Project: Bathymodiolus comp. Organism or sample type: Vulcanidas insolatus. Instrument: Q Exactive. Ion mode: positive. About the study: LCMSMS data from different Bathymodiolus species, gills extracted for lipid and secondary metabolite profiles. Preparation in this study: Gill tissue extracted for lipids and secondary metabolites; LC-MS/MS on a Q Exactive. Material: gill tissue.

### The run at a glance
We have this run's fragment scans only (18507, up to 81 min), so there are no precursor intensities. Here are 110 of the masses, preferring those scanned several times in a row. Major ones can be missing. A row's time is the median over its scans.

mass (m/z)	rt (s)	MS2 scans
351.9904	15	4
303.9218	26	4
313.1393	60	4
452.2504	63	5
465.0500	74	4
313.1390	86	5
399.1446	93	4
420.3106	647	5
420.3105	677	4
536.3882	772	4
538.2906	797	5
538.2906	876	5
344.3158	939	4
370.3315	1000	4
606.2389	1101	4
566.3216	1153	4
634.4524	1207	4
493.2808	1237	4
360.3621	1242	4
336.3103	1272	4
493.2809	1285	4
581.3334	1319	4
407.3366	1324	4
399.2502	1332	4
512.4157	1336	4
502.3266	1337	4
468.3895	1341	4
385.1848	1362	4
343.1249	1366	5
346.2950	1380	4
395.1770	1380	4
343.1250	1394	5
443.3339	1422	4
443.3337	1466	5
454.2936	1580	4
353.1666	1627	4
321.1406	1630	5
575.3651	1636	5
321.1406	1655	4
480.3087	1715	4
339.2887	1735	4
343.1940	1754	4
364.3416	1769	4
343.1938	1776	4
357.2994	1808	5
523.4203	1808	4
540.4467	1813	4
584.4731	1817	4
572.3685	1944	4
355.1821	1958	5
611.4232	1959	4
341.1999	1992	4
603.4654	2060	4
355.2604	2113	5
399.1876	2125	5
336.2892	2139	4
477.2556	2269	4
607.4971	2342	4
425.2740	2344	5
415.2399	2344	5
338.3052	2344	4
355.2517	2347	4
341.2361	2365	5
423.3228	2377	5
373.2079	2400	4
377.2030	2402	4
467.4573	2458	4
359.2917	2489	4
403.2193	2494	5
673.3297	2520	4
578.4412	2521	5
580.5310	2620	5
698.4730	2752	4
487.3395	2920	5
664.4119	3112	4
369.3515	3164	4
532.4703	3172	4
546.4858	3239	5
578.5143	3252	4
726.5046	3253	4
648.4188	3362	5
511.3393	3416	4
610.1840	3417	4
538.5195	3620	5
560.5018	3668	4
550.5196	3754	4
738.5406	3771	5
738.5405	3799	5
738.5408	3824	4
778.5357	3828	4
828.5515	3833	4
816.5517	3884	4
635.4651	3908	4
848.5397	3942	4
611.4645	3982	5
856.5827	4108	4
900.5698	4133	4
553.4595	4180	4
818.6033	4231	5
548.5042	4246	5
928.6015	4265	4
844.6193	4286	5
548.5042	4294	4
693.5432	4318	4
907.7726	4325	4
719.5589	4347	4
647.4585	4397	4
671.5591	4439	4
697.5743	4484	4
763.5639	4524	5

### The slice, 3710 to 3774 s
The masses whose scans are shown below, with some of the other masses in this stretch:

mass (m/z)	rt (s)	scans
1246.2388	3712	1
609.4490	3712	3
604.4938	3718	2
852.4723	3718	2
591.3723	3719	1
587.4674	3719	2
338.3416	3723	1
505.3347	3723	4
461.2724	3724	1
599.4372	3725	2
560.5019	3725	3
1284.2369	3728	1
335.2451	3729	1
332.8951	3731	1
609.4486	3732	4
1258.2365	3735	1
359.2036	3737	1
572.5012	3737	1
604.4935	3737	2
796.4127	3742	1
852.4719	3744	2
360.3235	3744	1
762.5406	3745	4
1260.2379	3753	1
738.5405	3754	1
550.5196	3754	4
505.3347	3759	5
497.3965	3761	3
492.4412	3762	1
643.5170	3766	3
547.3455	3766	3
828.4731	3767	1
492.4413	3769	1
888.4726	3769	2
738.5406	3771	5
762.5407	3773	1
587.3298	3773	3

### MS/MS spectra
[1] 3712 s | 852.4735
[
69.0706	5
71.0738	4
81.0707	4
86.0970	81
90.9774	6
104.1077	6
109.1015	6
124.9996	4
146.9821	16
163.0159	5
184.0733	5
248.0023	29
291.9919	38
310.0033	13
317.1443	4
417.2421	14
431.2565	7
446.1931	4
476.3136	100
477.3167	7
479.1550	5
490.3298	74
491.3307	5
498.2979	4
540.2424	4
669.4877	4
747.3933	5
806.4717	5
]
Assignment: Small ions: 109.1015 C8H13+, 104.1077 C5H14NO+, 86.0970 C5H12N+.

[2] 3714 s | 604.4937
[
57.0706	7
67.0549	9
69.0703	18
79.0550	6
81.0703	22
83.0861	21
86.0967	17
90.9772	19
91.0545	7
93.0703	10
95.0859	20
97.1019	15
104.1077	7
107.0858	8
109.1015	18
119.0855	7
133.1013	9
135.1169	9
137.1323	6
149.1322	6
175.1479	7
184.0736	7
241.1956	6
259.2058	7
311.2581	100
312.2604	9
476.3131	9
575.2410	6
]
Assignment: C37H66NO5+; most likely C37H62O5 as [M+NH4]+. No structure assigned. Estimated probability 0.97. Class: Glycerolipids.
Peak formulas, by exact mass: 57.0706 C4H9+ | 67.0549 C5H7+ | 69.0703 C5H9+ | 79.0550 C6H7+ | 81.0703 C6H9+ | 83.0861 C6H11+ | 91.0545 C7H7+ | 93.0703 C7H9+ | 95.0859 C7H11+ | 97.1019 C7H13+ | 107.0858 C8H11+ | 109.1015 C8H13+ | 119.0855 C9H11+ | 133.1013 C10H13+ | 135.1169 C10H15+ | 137.1323 C10H17+ | 149.1322 C11H17+ | 175.1479 C13H19+ | 241.1956 C18H25+ | 259.2058 C18H27O+ | 311.2581 C19H35O3+

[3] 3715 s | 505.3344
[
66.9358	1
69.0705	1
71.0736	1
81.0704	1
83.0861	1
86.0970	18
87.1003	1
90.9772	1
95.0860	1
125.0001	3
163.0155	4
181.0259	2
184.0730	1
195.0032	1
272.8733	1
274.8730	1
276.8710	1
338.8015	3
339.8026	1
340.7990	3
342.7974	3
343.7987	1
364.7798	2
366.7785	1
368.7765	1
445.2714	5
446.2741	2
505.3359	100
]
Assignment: Small ions: 95.0860 C7H11+, 86.0970 C5H12N+.

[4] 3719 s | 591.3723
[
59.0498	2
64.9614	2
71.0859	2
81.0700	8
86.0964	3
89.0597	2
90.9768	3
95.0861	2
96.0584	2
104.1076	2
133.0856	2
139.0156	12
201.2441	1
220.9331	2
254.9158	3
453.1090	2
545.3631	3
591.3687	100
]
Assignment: Small ions: 104.1076 C5H14NO+, 95.0861 C7H11+, 89.0597 C4H9O2+, 86.0964 C5H12N+, 81.0700 C6H9+, 71.0859 C5H11+, 59.0498 C3H7O+.

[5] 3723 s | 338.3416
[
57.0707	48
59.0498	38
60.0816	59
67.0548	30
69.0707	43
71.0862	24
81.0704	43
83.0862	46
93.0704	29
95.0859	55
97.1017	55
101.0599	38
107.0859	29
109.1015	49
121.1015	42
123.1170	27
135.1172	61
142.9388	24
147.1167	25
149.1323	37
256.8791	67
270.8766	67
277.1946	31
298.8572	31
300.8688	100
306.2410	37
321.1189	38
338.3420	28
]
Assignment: Composition C22H44NO+; not identified further. Estimated probability 0.99.
Peak formulas, by exact mass: 57.0707 C4H9+ | 59.0498 C3H7O+ | 60.0816 C3H10N+ | 67.0548 C5H7+ | 69.0707 C5H9+ | 71.0862 C5H11+ | 81.0704 C6H9+ | 83.0862 C6H11+ | 93.0704 C7H9+ | 95.0859 C7H11+ | 97.1017 C7H13+ | 107.0859 C8H11+ | 109.1015 C8H13+ | 121.1015 C9H13+ | 123.1170 C9H15+ | 135.1172 C10H15+ | 147.1167 C11H15+ | 149.1323 C11H17+ | 338.3420 C22H44NO+ (precursor)

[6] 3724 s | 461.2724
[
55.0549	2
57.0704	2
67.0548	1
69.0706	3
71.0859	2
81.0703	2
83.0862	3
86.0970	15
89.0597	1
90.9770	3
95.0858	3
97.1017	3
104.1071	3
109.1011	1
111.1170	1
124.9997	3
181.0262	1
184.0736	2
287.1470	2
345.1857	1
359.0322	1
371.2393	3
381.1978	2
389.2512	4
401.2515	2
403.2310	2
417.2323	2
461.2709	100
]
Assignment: Mass differences fit C2H4O2 to 401.2515. Small ions: 111.1170 C8H15+, 109.1011 C8H13+, 104.1071 C5H14NO+, 97.1017 C7H13+, 95.0858 C7H11+, 89.0597 C4H9O2+, 86.0970 C5H12N+, 83.0862 C6H11+, 81.0703 C6H9+, 71.0859 C5H11+, 69.0706 C5H9+, 67.0548 C5H7+, 57.0704 C4H9+, 55.0549 C4H7+.

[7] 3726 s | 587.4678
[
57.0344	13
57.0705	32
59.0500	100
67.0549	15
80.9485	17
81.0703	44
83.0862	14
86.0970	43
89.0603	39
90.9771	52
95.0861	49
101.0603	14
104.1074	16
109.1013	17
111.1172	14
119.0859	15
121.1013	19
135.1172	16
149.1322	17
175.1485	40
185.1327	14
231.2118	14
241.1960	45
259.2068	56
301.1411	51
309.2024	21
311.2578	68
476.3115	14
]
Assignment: Appears at about the same time as scan 2, and the two masses fit one molecule, C37H62O5, as [M+NH4]+ there and [M+H]+ here. From this scan alone: Small ions: 135.1172 C10H15+, 121.1013 C9H13+, 119.0859 C9H11+, 111.1172 C8H15+, 109.1013 C8H13+, 104.1074 C5H14NO+, 101.0603 C5H9O2+, 95.0861 C7H11+, 89.0603 C4H9O2+, 86.0970 C5H12N+, 83.0862 C6H11+, 81.0703 C6H9+, 67.0549 C5H7+, 57.0705 C4H9+.

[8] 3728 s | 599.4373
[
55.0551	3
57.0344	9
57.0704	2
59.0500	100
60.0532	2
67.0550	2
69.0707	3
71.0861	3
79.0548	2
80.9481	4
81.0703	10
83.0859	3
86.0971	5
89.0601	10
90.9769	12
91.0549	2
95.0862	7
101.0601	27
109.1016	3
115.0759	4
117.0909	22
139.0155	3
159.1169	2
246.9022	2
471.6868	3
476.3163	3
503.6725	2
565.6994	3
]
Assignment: Tentatively CC(O)COC(C)COC(C)COC(C)COC(C)COCC(C)OCC(C)OCC(C)OCC(C)OCC(C)O or a related isomer (C30H62O11, [M+H]+). Estimated probability 0.52. Class: Organooxygen compounds.
Peak formulas, by exact mass: 57.0344 C3H5O+ | 59.0500 C3H7O+ | 81.0703 C6H9+ | 89.0601 C4H9O2+ | 95.0862 C7H11+ | 101.0601 C5H9O2+ | 115.0759 C6H11O2+ | 117.0909 C6H13O2+

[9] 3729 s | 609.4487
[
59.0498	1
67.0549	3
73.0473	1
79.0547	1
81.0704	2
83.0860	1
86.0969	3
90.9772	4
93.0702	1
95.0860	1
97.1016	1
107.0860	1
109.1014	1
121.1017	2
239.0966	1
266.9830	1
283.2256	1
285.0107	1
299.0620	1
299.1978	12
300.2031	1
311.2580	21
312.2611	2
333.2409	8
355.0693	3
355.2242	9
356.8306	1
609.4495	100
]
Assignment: Small ions: 121.1017 C9H13+, 107.0860 C8H11+, 95.0860 C7H11+, 86.0969 C5H12N+, 81.0704 C6H9+, 67.0549 C5H7+, 59.0498 C3H7O+.

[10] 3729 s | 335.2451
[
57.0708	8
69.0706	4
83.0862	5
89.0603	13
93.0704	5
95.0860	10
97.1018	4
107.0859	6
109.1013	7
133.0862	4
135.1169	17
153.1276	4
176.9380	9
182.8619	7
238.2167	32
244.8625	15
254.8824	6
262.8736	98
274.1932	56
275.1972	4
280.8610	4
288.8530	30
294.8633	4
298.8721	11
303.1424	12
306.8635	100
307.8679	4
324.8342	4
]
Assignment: Small ions: 135.1169 C10H15+, 109.1013 C8H13+, 107.0859 C8H11+, 95.0860 C7H11+, 93.0704 C7H9+, 89.0603 C4H9O2+, 83.0862 C6H11+.

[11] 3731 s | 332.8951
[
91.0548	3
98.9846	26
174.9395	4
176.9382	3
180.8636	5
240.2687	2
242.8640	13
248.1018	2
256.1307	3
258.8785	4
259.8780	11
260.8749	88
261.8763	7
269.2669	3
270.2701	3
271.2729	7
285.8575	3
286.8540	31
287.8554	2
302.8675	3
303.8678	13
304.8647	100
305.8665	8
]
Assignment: Reads as inorganic or metal-containing ion. Estimated probability 0.80.

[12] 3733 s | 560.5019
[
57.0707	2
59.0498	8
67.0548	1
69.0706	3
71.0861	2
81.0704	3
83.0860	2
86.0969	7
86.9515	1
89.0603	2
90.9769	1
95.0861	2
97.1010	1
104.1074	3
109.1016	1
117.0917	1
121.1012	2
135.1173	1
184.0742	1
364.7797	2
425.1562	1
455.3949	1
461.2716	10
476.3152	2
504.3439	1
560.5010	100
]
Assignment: Best ion formula, uncertain: C34H67NNaO3+. Estimated probability 0.50.
Peak formulas, by exact mass: 57.0707 C4H9+ | 59.0498 C3H7O+ | 67.0548 C5H7+ | 69.0706 C5H9+ | 71.0861 C5H11+ | 81.0704 C6H9+ | 83.0860 C6H11+ | 86.0969 C5H12N+ | 95.0861 C7H11+ | 97.1010 C7H13+ | 104.1074 C5H14NO+ | 109.1016 C8H13+ | 117.0917 C6H13O2+ | 121.1012 C9H13+ | 135.1173 C10H15+ | 560.5010 C34H67NNaO3+ (precursor)

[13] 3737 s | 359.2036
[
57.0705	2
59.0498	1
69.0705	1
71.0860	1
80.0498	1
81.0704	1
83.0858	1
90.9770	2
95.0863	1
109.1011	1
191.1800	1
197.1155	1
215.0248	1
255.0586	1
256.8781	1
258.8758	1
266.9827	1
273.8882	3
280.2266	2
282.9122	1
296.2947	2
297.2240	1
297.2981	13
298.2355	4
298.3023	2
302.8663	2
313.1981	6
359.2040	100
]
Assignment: Mass differences fit CH2O2 to 313.1981. Small ions: 95.0863 C7H11+, 83.0858 C6H11+, 81.0704 C6H9+, 71.0860 C5H11+, 69.0705 C5H9+, 59.0498 C3H7O+, 57.0705 C4H9+.

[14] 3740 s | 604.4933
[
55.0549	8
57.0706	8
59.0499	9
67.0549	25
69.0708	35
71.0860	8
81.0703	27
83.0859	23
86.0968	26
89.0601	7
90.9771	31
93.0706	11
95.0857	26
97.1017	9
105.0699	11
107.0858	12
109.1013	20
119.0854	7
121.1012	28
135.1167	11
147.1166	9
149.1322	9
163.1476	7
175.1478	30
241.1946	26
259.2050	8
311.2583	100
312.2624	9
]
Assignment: Composition C37H66NO5+; not identified further. Estimated probability 1.00. Class: Glycerolipids.
Peak formulas, by exact mass: 55.0549 C4H7+ | 57.0706 C4H9+ | 59.0499 C3H7O+ | 67.0549 C5H7+ | 69.0708 C5H9+ | 71.0860 C5H11+ | 81.0703 C6H9+ | 83.0859 C6H11+ | 93.0706 C7H9+ | 95.0857 C7H11+ | 97.1017 C7H13+ | 105.0699 C8H9+ | 107.0858 C8H11+ | 109.1013 C8H13+ | 119.0854 C9H11+ | 121.1012 C9H13+ | 135.1167 C10H15+ | 147.1166 C11H15+ | 149.1322 C11H17+ | 175.1478 C13H19+ | 311.2583 C19H35O3+

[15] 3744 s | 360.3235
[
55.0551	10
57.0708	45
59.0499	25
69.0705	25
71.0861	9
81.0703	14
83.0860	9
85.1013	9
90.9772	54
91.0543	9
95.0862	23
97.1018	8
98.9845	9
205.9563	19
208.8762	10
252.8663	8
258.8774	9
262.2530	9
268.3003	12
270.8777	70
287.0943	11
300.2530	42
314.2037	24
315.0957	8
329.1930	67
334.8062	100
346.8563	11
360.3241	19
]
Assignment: Composition C22H43NNaO+; not identified further. Another ion of the same compound would help confirm this.

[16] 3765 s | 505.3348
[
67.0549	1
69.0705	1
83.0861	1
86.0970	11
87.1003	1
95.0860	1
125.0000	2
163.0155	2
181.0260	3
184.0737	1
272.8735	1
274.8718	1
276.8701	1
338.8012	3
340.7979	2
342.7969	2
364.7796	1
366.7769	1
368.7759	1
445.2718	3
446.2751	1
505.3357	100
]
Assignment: Small ions: 95.0860 C7H11+, 86.0970 C5H12N+, 83.0861 C6H11+, 69.0705 C5H9+.

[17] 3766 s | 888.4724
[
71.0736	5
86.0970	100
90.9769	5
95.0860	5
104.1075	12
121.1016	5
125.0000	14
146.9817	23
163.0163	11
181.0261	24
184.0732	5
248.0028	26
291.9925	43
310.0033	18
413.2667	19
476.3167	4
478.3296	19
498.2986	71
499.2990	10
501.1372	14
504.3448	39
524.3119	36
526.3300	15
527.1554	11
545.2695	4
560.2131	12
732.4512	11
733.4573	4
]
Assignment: Small ions: 121.1016 C9H13+, 104.1075 C5H14NO+, 86.0970 C5H12N+.

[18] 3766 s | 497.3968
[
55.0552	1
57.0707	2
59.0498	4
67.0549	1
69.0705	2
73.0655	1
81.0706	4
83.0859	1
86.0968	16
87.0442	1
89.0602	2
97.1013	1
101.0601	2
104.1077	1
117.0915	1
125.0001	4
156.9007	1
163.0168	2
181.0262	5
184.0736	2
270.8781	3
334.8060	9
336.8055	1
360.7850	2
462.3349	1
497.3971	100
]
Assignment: Small ions: 117.0915 C6H13O2+, 104.1077 C5H14NO+, 101.0601 C5H9O2+, 97.1013 C7H13+, 89.0602 C4H9O2+, 87.0442 C4H7O2+, 86.0968 C5H12N+, 83.0859 C6H11+, 81.0706 C6H9+, 73.0655 C4H9O+, 69.0705 C5H9+, 67.0549 C5H7+, 59.0498 C3H7O+.

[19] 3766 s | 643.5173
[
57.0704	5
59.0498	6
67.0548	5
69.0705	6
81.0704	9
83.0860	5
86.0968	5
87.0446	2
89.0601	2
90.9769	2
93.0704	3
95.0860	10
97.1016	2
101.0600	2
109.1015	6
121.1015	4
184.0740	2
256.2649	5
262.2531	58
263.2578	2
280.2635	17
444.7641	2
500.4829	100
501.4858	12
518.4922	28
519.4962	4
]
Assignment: Tentatively CCCCCCCCCC=CCCC=CC(O)C(COP(=O)(O)CCN)NC(=O)CCCCCCCCCCCCCCC or a related isomer (C36H71N2O5P, [M+H]+). Estimated probability 0.52. Class: Sphingolipids.
Peak formulas, by exact mass: 57.0704 C4H9+ | 59.0498 C3H7O+ | 67.0548 C5H7+ | 69.0705 C5H9+ | 81.0704 C6H9+ | 83.0860 C6H11+ | 86.0968 C5H12N+ | 95.0860 C7H11+ | 109.1015 C8H13+ | 121.1015 C9H13+ | 256.2649 C16H34NO+ | 262.2531 C18H32N+ | 280.2635 C18H34NO+ | 500.4829 C34H62NO+
Candidates for C36H71N2O5P [M+H]+, with the chance of each: CCCCCCCCCC=CCCC=CC(O)C(COP(=O)(O)CCN)NC(=O)CCCCCCCCCCCCCCC, p=28% | other, p=72%

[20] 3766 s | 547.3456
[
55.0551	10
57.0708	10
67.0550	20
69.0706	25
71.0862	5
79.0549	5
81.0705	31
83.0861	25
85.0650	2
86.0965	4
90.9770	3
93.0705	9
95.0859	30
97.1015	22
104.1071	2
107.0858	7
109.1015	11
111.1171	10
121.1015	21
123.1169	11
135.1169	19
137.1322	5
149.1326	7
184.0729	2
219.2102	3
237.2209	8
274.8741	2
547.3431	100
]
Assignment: Small ions: 149.1326 C11H17+, 135.1169 C10H15+, 123.1169 C9H15+, 121.1015 C9H13+, 111.1171 C8H15+, 109.1015 C8H13+, 107.0858 C8H11+, 104.1071 C5H14NO+, 97.1015 C7H13+, 95.0859 C7H11+, 93.0705 C7H9+, 86.0965 C5H12N+, 85.0650 C5H9O+, 83.0861 C6H11+, 81.0705 C6H9+, 79.0549 C6H7+, 71.0862 C5H11+, 69.0706 C5H9+, 67.0550 C5H7+.

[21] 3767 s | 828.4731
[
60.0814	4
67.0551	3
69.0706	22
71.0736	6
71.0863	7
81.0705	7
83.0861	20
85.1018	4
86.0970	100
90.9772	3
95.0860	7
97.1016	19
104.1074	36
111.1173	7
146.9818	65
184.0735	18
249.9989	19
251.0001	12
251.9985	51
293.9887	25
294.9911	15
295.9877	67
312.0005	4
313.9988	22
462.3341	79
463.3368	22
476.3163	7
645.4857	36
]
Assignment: Small ions: 111.1173 C8H15+, 104.1074 C5H14NO+, 97.1016 C7H13+, 95.0860 C7H11+, 86.0970 C5H12N+, 83.0861 C6H11+, 81.0705 C6H9+, 71.0863 C5H11+, 69.0706 C5H9+.

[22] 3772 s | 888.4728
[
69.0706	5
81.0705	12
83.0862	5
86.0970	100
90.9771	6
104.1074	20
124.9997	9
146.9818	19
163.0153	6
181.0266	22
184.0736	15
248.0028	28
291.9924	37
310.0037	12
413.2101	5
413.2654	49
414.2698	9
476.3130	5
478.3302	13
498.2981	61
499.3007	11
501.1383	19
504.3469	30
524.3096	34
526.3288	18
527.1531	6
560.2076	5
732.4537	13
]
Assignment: Small ions: 104.1074 C5H14NO+, 86.0970 C5H12N+, 83.0862 C6H11+, 81.0705 C6H9+, 69.0706 C5H9+.

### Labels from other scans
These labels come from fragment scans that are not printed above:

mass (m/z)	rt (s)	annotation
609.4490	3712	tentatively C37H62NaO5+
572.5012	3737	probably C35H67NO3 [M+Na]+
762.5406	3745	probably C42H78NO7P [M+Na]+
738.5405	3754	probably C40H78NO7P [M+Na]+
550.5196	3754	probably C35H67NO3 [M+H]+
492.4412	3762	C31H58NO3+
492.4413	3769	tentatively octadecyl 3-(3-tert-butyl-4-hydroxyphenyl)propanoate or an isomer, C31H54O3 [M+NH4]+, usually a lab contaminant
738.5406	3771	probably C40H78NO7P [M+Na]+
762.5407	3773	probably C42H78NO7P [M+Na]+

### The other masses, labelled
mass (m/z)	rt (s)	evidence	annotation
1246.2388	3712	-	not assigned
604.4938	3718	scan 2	probably C37H62O5 [M+NH4]+
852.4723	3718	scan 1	not assigned
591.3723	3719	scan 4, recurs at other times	not assigned (perhaps background, or a peak's tail)
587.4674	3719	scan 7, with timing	probably [M+H]+ of the molecule that gives 604.4938 (C37H62O5)
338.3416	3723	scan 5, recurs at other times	C22H44NO+ (perhaps background, or a peak's tail)
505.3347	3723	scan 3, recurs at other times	not assigned (perhaps background, or a peak's tail)
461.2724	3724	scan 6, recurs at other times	not assigned (perhaps background, or a peak's tail)
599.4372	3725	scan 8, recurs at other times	tentatively CC(O)COC(C)COC(C)COC(C)COC(C)COCC(C)OCC(C)OCC(C)OCC(C)OCC(C)O or an isomer, C30H62O11 [M+H]+, usually a lab contaminant (perhaps background, or a peak's tail)
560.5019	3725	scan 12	tentatively C34H67NNaO3+
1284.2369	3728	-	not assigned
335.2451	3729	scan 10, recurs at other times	not assigned (perhaps background, or a peak's tail)
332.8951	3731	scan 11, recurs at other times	probably an inorganic or metal-containing ion (perhaps background, or a peak's tail)
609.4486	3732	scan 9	not assigned
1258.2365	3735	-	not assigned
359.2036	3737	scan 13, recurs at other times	not assigned (perhaps background, or a peak's tail)
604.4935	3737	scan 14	C37H66NO5+
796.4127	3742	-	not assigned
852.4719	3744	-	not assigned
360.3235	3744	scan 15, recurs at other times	probably C22H43NNaO+ (perhaps background, or a peak's tail)
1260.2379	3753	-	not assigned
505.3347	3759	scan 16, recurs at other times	not assigned (perhaps background, or a peak's tail)
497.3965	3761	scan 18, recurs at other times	not assigned (perhaps background, or a peak's tail)
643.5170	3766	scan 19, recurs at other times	tentatively CCCCCCCCCC=CCCC=CC(O)C(COP(=O)(O)CCN)NC(=O)CCCCCCCCCCCCCCC or an isomer, C36H71N2O5P [M+H]+ (perhaps background, or a peak's tail)
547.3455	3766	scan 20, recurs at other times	not assigned (perhaps background, or a peak's tail)
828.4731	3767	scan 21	not assigned
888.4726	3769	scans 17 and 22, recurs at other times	not assigned (perhaps background, or a peak's tail)
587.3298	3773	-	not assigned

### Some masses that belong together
- At 3718 s, 2 masses probably come from one molecule, C37H62O5: 604.4938 [M+NH4]+ and 587.4674 [M+H]+.